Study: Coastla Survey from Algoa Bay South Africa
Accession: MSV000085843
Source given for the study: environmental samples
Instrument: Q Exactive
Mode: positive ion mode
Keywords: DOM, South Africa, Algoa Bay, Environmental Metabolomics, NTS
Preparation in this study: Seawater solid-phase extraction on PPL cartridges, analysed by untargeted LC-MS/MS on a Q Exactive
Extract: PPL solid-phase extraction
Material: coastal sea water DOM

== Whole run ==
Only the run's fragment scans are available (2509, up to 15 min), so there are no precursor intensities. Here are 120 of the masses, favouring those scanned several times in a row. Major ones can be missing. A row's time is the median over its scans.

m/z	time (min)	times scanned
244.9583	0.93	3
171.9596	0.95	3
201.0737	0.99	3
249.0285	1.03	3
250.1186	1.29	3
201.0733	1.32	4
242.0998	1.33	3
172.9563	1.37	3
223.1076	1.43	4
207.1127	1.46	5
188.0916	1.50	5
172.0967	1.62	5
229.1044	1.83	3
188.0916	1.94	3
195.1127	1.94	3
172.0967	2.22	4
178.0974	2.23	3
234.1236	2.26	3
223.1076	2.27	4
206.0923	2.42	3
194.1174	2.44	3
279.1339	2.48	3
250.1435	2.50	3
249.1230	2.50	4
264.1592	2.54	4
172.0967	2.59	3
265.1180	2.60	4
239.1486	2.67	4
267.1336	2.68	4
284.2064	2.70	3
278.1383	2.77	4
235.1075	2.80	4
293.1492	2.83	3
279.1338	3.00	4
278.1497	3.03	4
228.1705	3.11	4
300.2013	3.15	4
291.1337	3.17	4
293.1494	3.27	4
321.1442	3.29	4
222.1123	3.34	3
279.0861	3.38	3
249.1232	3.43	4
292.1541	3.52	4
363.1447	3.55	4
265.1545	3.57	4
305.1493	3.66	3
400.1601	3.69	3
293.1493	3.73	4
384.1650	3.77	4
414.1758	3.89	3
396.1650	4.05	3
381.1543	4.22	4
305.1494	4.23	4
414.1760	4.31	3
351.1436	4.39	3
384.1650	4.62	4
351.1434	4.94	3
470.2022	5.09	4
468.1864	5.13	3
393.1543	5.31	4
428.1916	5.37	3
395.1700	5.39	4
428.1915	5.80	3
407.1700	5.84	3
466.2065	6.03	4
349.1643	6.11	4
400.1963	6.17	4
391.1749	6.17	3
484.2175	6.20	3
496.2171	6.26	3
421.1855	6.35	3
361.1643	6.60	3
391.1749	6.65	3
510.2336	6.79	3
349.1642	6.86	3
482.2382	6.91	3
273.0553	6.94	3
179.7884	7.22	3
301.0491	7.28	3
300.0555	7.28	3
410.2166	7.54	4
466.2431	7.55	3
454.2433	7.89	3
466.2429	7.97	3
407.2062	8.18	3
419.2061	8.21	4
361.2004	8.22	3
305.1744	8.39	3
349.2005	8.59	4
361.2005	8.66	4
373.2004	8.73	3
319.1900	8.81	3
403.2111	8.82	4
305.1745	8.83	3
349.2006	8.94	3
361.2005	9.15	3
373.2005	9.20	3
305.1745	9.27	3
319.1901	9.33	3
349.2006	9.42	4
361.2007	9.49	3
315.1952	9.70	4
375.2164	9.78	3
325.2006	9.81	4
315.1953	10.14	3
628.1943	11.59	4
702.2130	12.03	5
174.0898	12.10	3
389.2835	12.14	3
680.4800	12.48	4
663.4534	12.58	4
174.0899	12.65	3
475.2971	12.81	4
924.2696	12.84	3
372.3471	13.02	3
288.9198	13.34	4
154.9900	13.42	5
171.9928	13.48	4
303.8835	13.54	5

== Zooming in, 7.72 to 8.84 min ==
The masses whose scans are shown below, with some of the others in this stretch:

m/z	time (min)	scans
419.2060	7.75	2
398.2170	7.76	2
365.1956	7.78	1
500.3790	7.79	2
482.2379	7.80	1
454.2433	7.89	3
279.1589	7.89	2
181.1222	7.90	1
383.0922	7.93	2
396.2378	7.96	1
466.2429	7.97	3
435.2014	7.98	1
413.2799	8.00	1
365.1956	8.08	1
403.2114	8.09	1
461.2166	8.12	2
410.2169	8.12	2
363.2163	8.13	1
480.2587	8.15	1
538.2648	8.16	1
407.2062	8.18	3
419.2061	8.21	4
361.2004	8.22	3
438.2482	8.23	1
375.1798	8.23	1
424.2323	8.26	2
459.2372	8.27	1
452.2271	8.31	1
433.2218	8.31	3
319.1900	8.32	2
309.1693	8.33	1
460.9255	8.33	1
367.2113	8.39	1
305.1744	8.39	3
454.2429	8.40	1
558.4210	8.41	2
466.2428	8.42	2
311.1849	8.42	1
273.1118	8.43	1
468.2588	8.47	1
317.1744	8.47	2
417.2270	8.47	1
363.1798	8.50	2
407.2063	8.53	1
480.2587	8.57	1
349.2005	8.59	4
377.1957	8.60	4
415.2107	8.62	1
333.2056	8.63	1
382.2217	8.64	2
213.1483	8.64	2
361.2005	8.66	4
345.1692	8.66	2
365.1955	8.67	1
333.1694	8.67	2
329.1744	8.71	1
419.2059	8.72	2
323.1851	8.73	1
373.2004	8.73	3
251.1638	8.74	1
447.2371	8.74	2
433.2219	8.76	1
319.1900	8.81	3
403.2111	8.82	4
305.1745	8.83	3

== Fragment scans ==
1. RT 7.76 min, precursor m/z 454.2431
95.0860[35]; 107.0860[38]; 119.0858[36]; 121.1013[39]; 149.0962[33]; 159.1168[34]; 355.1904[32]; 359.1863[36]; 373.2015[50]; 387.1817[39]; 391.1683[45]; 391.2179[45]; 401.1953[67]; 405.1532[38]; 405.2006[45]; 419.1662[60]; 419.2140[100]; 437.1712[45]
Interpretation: Likely formula C23H32O8 ([M+NH4]+, ion C23H36NO8+).
Peak formulas, by exact mass: 95.0860 C7H11+; 107.0860 C8H11+; 119.0858 C9H11+; 355.1904 C22H27O4+; 359.1863 C21H27O5+; 373.2015 C22H29O5+; 401.1953 C23H29O6+

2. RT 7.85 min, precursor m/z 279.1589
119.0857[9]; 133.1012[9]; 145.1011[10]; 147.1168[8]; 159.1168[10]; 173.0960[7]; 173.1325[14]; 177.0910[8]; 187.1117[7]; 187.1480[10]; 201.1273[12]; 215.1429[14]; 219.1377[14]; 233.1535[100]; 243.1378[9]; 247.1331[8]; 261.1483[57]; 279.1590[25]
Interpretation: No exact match. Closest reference: a known compound, CC(C(=O)O)=C1CCC2(C)CCC(O)C(C)C2C1=O ([M+H]+ 267.1591), shifted by +12.0000 (+C). That gives C16H22O4 ([M+H]+). The formula is firmer than the structure.
Peak formulas, by exact mass: 119.0857 C9H11+; 147.1168 C11H15+; 173.1325 C13H17+; 187.1117 C13H15O+; 187.1480 C14H19+; 201.1273 C14H17O+; 215.1429 C15H19O+; 219.1377 C14H19O2+; 233.1535 C15H21O2+; 243.1378 C16H19O2+; 261.1483 C16H21O3+; 279.1590 precursor

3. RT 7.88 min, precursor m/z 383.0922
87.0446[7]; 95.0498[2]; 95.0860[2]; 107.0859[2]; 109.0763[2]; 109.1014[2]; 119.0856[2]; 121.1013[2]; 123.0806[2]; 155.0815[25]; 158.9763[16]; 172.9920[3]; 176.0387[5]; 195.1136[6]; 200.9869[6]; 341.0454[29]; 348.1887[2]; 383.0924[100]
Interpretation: Likely formula C18H20Cl2N2O3 ([M+H]+, ion C18H21Cl2N2O3+).
Peak formulas, by exact mass: 87.0446 C4H7O2+; 95.0498 C6H7O+; 95.0860 C7H11+; 107.0859 C8H11+; 109.0763 C6H9N2+; 109.1014 C8H13+; 119.0856 C9H11+; 155.0815 C7H11N2O2+; 158.9763 C7H5Cl2+; 172.9920 C8H7Cl2+; 176.0387 C11H9Cl+•; 195.1136 C10H15N2O2+; 200.9869 C9H7Cl2O+; 341.0454 C15H15Cl2N2O3+; 383.0924 precursor

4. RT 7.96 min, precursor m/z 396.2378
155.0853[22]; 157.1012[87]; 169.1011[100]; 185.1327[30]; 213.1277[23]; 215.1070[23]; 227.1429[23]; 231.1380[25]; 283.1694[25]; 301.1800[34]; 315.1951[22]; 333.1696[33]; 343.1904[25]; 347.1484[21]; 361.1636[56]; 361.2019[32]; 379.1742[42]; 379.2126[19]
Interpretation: The ion is C21H34NO6+.
Peak formulas, by exact mass: 155.0853 C12H11+; 169.1011 C13H13+; 185.1327 C14H17+; 213.1277 C15H17O+; 215.1070 C14H15O2+; 231.1380 C15H19O2+; 283.1694 C19H23O2+; 301.1800 C19H25O3+; 315.1951 C20H27O3+; 333.1696 C19H25O5+; 343.1904 C21H27O4+; 361.2019 C21H29O5+; 379.2126 C21H31O6+

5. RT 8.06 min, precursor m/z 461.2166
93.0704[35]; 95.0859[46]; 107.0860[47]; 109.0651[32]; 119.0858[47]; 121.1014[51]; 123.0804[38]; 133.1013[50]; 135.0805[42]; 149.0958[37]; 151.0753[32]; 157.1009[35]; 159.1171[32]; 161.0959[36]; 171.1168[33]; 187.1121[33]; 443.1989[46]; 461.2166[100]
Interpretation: Likely formula C25H32O8 ([M+H]+, ion C25H33O8+). A better scan would help confirm this.
Peak formulas, by exact mass: 93.0704 C7H9+; 95.0859 C7H11+; 107.0860 C8H11+; 109.0651 C7H9O+; 119.0858 C9H11+; 151.0753 C9H11O2+; 171.1168 C13H15+; 187.1121 C13H15O+; 461.2166 precursor

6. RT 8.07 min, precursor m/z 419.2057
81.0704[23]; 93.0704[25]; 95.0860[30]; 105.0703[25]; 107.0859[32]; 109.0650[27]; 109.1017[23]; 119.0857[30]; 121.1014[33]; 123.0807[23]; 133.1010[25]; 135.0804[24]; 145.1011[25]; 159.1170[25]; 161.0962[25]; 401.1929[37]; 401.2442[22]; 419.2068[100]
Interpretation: Likely formula C23H30O7 ([M+H]+, ion C23H31O7+).
Peak formulas, by exact mass: 81.0704 C6H9+; 93.0704 C7H9+; 95.0860 C7H11+; 105.0703 C8H9+; 107.0859 C8H11+; 109.0650 C7H9O+; 109.1017 C8H13+; 119.0857 C9H11+; 419.2068 precursor

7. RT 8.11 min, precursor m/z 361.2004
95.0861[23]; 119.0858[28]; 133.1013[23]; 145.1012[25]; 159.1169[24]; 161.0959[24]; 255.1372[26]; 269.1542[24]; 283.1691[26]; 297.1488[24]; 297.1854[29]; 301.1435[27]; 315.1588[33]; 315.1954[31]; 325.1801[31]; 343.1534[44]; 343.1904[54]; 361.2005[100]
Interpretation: Likely formula C21H28O5 ([M+H]+, ion C21H29O5+).
Peak formulas, by exact mass: 95.0861 C7H11+; 119.0858 C9H11+; 255.1372 C17H19O2+; 269.1542 C18H21O2+; 283.1691 C19H23O2+; 297.1488 C19H21O3+; 297.1854 C20H25O2+; 301.1435 C18H21O4+; 315.1588 C19H23O4+; 315.1954 C20H27O3+; 325.1801 C21H25O3+; 343.1904 C21H27O4+; 361.2005 precursor

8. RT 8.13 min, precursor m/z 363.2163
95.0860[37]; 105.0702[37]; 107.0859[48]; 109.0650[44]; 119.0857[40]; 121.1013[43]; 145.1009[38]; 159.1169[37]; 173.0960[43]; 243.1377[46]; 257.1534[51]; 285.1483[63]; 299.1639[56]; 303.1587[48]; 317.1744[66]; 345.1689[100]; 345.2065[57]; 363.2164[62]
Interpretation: Likely formula C21H30O5 ([M+H]+, ion C21H31O5+).
Peak formulas, by exact mass: 95.0860 C7H11+; 105.0702 C8H9+; 107.0859 C8H11+; 109.0650 C7H9O+; 119.0857 C9H11+; 243.1377 C16H19O2+; 257.1534 C17H21O2+; 285.1483 C18H21O3+; 299.1639 C19H23O3+; 303.1587 C18H23O4+; 317.1744 C19H25O4+; 345.2065 C21H29O4+; 363.2164 precursor
Candidates for C21H30O5 [M+H]+, with the chance of each: 17,21-dihydroxy-5beta-pregnane-3,11,20-trione, CC12CCC(=O)CC1CCC1C2C(=O)CC2(C)C1CCC2(O)C(=O)CO 0.18; none of these 0.82

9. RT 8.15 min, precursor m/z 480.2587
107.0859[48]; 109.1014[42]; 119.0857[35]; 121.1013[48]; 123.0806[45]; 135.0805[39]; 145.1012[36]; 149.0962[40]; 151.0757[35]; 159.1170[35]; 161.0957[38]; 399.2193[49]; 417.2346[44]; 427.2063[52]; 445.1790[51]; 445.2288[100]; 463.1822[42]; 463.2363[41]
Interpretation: Likely formula C25H34O8 ([M+NH4]+, ion C25H38NO8+).
Peak formulas, by exact mass: 107.0859 C8H11+; 109.1014 C8H13+; 119.0857 C9H11+; 151.0757 C9H11O2+

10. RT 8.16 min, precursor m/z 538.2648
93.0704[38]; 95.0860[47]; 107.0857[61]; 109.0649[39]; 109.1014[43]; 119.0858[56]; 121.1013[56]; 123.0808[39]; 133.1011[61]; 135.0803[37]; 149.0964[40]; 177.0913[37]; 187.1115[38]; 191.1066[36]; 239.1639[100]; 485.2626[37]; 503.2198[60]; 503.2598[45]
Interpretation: The ion is C27H40NO10+.
Peak formulas, by exact mass: 93.0704 C7H9+; 95.0860 C7H11+; 107.0857 C8H11+; 109.0649 C7H9O+; 109.1014 C8H13+; 119.0858 C9H11+; 177.0913 C11H13O2+; 187.1115 C13H15O+; 191.1066 C12H15O2+; 239.1639 C14H23O3+; 485.2626 C24H39NO9+•

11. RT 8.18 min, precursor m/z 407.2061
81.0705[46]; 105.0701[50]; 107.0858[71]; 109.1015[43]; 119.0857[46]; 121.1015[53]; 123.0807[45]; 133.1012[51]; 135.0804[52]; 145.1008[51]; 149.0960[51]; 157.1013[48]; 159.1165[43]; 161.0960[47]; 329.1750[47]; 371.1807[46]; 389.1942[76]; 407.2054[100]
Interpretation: Likely formula C22H30O7 ([M+H]+, ion C22H31O7+). Likely class: Prenol lipids.
Peak formulas, by exact mass: 81.0705 C6H9+; 105.0701 C8H9+; 107.0858 C8H11+; 109.1015 C8H13+; 119.0857 C9H11+; 329.1750 C20H25O4+; 407.2054 precursor

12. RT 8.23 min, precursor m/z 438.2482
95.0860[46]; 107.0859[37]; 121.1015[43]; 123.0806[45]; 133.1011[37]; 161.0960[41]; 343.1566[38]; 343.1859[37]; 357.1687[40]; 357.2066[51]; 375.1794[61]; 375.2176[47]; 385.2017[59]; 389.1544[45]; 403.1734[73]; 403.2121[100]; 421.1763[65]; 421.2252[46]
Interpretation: Likely formula C23H32O7 ([M+NH4]+, ion C23H36NO7+).
Peak formulas, by exact mass: 95.0860 C7H11+; 107.0859 C8H11+; 357.2066 C22H29O4+; 375.2176 C22H31O5+; 385.2017 C23H29O5+; 403.2121 C23H31O6+

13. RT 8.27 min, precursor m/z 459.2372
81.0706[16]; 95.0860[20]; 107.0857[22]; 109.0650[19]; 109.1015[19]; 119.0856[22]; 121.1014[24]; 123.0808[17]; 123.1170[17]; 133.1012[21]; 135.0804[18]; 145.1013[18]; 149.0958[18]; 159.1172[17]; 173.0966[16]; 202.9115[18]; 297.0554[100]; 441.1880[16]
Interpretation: Likely formula C26H34O7 ([M+H]+, ion C26H35O7+).
Peak formulas, by exact mass: 81.0706 C6H9+; 95.0860 C7H11+; 107.0857 C8H11+; 109.0650 C7H9O+; 109.1015 C8H13+; 119.0856 C9H11+; 123.1170 C9H15+

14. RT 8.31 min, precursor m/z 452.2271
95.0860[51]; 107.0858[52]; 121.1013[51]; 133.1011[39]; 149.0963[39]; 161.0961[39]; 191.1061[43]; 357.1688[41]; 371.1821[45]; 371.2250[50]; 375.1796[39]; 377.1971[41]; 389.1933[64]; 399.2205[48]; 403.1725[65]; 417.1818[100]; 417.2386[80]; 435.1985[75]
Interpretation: Likely formula C23H30O8 ([M+NH4]+, ion C23H34NO8+).
Peak formulas, by exact mass: 95.0860 C7H11+; 107.0858 C8H11+; 191.1061 C12H15O2+; 375.1796 C21H27O6+; 377.1971 C21H29O6+

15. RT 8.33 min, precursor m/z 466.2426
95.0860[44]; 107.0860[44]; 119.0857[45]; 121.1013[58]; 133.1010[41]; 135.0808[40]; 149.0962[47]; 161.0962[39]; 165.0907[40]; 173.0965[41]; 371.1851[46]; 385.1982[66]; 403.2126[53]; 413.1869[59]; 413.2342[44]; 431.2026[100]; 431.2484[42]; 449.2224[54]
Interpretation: The ion is C24H36NO8+.
Peak formulas, by exact mass: 95.0860 C7H11+; 107.0860 C8H11+; 119.0857 C9H11+; 165.0907 C10H13O2+; 371.1851 C22H27O5+; 403.2126 C23H31O6+

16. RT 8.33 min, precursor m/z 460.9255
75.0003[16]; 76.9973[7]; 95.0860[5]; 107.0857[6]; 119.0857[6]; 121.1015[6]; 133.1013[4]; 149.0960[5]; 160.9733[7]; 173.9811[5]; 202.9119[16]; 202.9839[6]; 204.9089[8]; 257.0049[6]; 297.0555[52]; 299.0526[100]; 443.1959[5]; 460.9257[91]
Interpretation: Small ions: 119.0857 C9H11+, 107.0857 C8H11+.

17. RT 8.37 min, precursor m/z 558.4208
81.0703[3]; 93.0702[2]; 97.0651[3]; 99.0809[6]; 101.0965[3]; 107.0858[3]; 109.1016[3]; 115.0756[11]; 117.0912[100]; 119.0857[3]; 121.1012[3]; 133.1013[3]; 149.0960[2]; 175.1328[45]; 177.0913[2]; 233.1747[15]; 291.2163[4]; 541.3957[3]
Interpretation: Tentatively PPG (9), CC(O)COC(C)COC(C)COC(C)COC(C)COC(C)COC(C)COC(C)COC(C)CO (C27H56O10, [M+NH4]+). Likely class: Organooxygen compounds.
Peak formulas, by exact mass: 99.0809 C6H11O+; 115.0756 C6H11O2+; 117.0912 C6H13O2+; 175.1328 C9H19O3+; 233.1747 C12H25O4+; 291.2163 C15H31O5+
Candidates for C27H56O10 [M+NH4]+, with the chance of each: PPG (9), CC(O)COC(C)COC(C)COC(C)COC(C)COC(C)COC(C)COC(C)COC(C)CO 0.65; none of these 0.35

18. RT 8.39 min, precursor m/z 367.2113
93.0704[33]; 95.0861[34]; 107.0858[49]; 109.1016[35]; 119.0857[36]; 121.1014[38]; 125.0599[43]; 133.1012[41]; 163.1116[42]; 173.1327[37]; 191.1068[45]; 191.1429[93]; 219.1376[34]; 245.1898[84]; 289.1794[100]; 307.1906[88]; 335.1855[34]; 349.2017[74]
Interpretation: The ion is C20H31O6+.
Peak formulas, by exact mass: 93.0704 C7H9+; 95.0861 C7H11+; 107.0858 C8H11+; 109.1016 C8H13+; 119.0857 C9H11+; 125.0599 C7H9O2+; 163.1116 C11H15O+; 173.1327 C13H17+; 191.1068 C12H15O2+; 191.1429 C13H19O+; 219.1376 C14H19O2+; 245.1898 C17H25O+; 289.1794 C18H25O3+; 307.1906 C18H27O4+; 335.1855 C19H27O5+; 349.2017 C20H29O5+

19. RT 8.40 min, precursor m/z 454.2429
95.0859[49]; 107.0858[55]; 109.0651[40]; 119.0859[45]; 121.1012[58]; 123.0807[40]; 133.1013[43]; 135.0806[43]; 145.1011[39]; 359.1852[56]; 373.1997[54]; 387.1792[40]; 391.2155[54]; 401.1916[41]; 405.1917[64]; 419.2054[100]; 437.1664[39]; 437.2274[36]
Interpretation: Likely formula C23H32O8 ([M+NH4]+, ion C23H36NO8+).
Peak formulas, by exact mass: 95.0859 C7H11+; 107.0858 C8H11+; 109.0651 C7H9O+; 119.0859 C9H11+; 359.1852 C21H27O5+; 405.1917 C22H29O7+

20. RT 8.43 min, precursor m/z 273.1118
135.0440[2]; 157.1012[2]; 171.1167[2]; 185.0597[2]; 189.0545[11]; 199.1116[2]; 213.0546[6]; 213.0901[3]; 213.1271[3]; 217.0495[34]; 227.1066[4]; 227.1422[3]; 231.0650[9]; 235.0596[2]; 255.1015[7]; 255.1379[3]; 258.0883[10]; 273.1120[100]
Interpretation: The ion is C16H17O4+.
Peak formulas, by exact mass: 135.0440 C8H7O2+; 171.1167 C13H15+; 185.0597 C12H9O2+; 189.0545 C11H9O3+; 199.1116 C14H15O+; 213.0546 C13H9O3+; 217.0495 C12H9O4+; 227.1066 C15H15O2+; 231.0650 C13H11O4+; 255.1015 C16H15O3+; 258.0883 C15H14O4+•; 273.1120 precursor

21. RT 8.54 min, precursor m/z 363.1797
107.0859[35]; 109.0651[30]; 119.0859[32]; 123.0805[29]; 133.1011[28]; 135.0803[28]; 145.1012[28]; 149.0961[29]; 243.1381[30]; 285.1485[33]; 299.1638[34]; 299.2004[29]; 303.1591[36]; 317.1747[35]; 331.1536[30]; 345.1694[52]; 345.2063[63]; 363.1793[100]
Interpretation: Likely formula C20H26O6 ([M+H]+, ion C20H27O6+).
Peak formulas, by exact mass: 107.0859 C8H11+; 109.0651 C7H9O+; 119.0859 C9H11+; 243.1381 C16H19O2+; 285.1485 C18H21O3+; 299.1638 C19H23O3+; 303.1591 C18H23O4+; 317.1747 C19H25O4+; 331.1536 C19H23O5+; 345.1694 C20H25O5+; 363.1793 precursor

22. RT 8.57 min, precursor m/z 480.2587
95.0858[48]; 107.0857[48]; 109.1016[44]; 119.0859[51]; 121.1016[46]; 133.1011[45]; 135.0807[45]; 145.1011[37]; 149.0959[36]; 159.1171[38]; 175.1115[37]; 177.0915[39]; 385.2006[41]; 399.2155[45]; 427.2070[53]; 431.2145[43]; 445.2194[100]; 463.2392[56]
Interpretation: Likely formula C25H34O8 ([M+NH4]+, ion C25H38NO8+).
Peak formulas, by exact mass: 95.0858 C7H11+; 107.0857 C8H11+; 109.1016 C8H13+; 119.0859 C9H11+; 175.1115 C12H15O+; 177.0915 C11H13O2+; 385.2006 C23H29O5+

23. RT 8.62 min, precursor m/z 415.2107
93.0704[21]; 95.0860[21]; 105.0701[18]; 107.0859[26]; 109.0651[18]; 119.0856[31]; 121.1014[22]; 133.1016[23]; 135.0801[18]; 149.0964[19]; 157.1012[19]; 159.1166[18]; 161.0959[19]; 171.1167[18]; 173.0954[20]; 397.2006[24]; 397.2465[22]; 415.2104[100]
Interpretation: The ion is C24H31O6+.
Peak formulas, by exact mass: 93.0704 C7H9+; 95.0860 C7H11+; 105.0701 C8H9+; 107.0859 C8H11+; 109.0651 C7H9O+; 119.0856 C9H11+; 171.1167 C13H15+; 397.2006 C24H29O5+; 415.2104 precursor

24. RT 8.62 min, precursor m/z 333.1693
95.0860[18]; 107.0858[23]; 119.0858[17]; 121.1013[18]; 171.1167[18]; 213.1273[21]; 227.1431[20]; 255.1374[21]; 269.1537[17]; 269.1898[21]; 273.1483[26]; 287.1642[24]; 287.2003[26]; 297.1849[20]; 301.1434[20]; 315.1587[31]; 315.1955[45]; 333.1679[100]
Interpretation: The ion is C19H25O5+.
Peak formulas, by exact mass: 95.0860 C7H11+; 107.0858 C8H11+; 119.0858 C9H11+; 171.1167 C13H15+; 213.1273 C15H17O+; 227.1431 C16H19O+; 255.1374 C17H19O2+; 269.1537 C18H21O2+; 273.1483 C17H21O3+; 287.1642 C18H23O3+; 301.1434 C18H21O4+; 315.1587 C19H23O4+; 333.1679 precursor

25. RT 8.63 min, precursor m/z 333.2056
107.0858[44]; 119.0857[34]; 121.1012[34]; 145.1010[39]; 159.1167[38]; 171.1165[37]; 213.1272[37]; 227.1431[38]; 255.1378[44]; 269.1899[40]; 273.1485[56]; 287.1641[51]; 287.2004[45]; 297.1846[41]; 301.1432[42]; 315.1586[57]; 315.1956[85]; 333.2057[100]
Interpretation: Likely formula C20H28O4 ([M+H]+, ion C20H29O4+).
Peak formulas, by exact mass: 107.0858 C8H11+; 119.0857 C9H11+; 171.1165 C13H15+; 213.1272 C15H17O+; 227.1431 C16H19O+; 255.1378 C17H19O2+; 269.1899 C19H25O+; 273.1485 C17H21O3+; 287.1641 C18H23O3+; 287.2004 C19H27O2+; 297.1846 C20H25O2+; 315.1956 C20H27O3+; 333.2057 precursor

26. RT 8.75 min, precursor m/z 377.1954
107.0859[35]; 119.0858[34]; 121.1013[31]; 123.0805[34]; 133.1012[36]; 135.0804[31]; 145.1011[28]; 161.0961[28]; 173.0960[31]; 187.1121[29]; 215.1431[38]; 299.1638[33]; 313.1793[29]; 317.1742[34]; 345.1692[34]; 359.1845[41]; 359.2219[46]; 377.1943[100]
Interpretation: Likely formula C21H28O6 ([M+H]+, ion C21H29O6+).
Peak formulas, by exact mass: 107.0859 C8H11+; 119.0858 C9H11+; 187.1121 C13H15O+; 215.1431 C15H19O+; 299.1638 C19H23O3+; 313.1793 C20H25O3+; 317.1742 C19H25O4+; 345.1692 C20H25O5+; 359.1845 C21H27O5+; 377.1943 precursor

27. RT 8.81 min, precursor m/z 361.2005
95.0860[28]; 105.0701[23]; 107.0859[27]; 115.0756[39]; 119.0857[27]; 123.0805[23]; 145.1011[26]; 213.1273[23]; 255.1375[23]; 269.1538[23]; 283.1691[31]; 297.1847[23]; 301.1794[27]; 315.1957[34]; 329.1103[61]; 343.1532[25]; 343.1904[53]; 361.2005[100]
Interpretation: The ion is C21H29O5+.
Peak formulas, by exact mass: 95.0860 C7H11+; 105.0701 C8H9+; 107.0859 C8H11+; 115.0756 C6H11O2+; 119.0857 C9H11+; 213.1273 C15H17O+; 255.1375 C17H19O2+; 269.1538 C18H21O2+; 283.1691 C19H23O2+; 297.1847 C20H25O2+; 301.1794 C19H25O3+; 315.1957 C20H27O3+; 343.1904 C21H27O4+; 361.2005 precursor

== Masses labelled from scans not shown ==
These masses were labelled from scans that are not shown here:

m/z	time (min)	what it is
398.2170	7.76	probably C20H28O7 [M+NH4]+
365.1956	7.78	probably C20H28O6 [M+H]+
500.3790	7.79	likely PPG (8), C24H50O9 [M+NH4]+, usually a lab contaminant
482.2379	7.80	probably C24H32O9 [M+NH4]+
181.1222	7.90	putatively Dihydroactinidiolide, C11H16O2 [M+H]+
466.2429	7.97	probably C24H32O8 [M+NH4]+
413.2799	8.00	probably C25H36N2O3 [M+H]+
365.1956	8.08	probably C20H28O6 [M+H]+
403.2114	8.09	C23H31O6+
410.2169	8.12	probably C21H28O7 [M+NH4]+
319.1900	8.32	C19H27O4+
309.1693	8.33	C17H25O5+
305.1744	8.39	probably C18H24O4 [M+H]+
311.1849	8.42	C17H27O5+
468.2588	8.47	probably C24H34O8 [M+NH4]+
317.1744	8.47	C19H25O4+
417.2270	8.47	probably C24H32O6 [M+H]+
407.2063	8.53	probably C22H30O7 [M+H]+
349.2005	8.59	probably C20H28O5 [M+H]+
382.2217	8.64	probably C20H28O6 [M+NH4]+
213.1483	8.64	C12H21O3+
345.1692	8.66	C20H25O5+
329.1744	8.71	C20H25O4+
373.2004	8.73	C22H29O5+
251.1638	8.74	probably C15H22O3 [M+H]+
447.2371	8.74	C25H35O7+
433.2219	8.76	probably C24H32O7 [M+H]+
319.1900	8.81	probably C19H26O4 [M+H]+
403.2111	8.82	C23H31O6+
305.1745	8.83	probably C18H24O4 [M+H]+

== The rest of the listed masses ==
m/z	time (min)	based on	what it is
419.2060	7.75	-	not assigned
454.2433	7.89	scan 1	probably C23H32O8 [M+NH4]+
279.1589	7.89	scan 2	probably C16H22O4 [M+H]+
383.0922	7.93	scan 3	probably C18H20Cl2N2O3 [M+H]+
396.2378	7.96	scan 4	C21H34NO6+
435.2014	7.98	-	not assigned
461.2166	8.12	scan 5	probably C25H32O8 [M+H]+
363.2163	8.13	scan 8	probably C21H30O5 [M+H]+
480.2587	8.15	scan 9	probably C25H34O8 [M+NH4]+
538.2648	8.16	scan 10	C27H40NO10+
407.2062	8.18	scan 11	probably C22H30O7 [M+H]+
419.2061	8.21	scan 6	probably C23H30O7 [M+H]+
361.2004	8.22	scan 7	probably C21H28O5 [M+H]+
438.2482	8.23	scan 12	probably C23H32O7 [M+NH4]+
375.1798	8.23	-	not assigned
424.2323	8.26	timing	probably [M+NH4]+ of the molecule that gives 407.2062 (C22H30O7)
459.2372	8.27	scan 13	probably C26H34O7 [M+H]+
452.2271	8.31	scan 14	probably C23H30O8 [M+NH4]+
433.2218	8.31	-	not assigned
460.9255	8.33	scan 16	not assigned
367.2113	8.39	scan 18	C20H31O6+
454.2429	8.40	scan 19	probably C23H32O8 [M+NH4]+
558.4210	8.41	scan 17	tentatively PPG (9), C27H56O10 [M+NH4]+, usually a lab contaminant
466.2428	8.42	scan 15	C24H36NO8+
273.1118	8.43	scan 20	C16H17O4+
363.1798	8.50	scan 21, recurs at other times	probably C20H26O6 [M+H]+ (perhaps background, or a peak's tail)
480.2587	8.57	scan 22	probably C25H34O8 [M+NH4]+
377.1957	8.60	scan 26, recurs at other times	probably C21H28O6 [M+H]+ (perhaps background, or a peak's tail)
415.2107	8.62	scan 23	C24H31O6+
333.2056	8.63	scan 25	probably C20H28O4 [M+H]+
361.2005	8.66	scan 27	C21H29O5+
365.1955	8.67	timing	probably [M+H]+ of the molecule that gives 382.2217 (C20H28O6)
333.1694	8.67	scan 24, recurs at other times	C19H25O5+ (perhaps background, or a peak's tail)
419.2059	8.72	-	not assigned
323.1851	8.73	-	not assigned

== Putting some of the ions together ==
- At 8.18 min, 2 masses probably come from one molecule, C22H30O7: 407.2062 [M+H]+ and 424.2323 [M+NH4]+.
- At 8.64 min, 2 masses probably come from one molecule, C20H28O6: 382.2217 [M+NH4]+ and 365.1955 [M+H]+.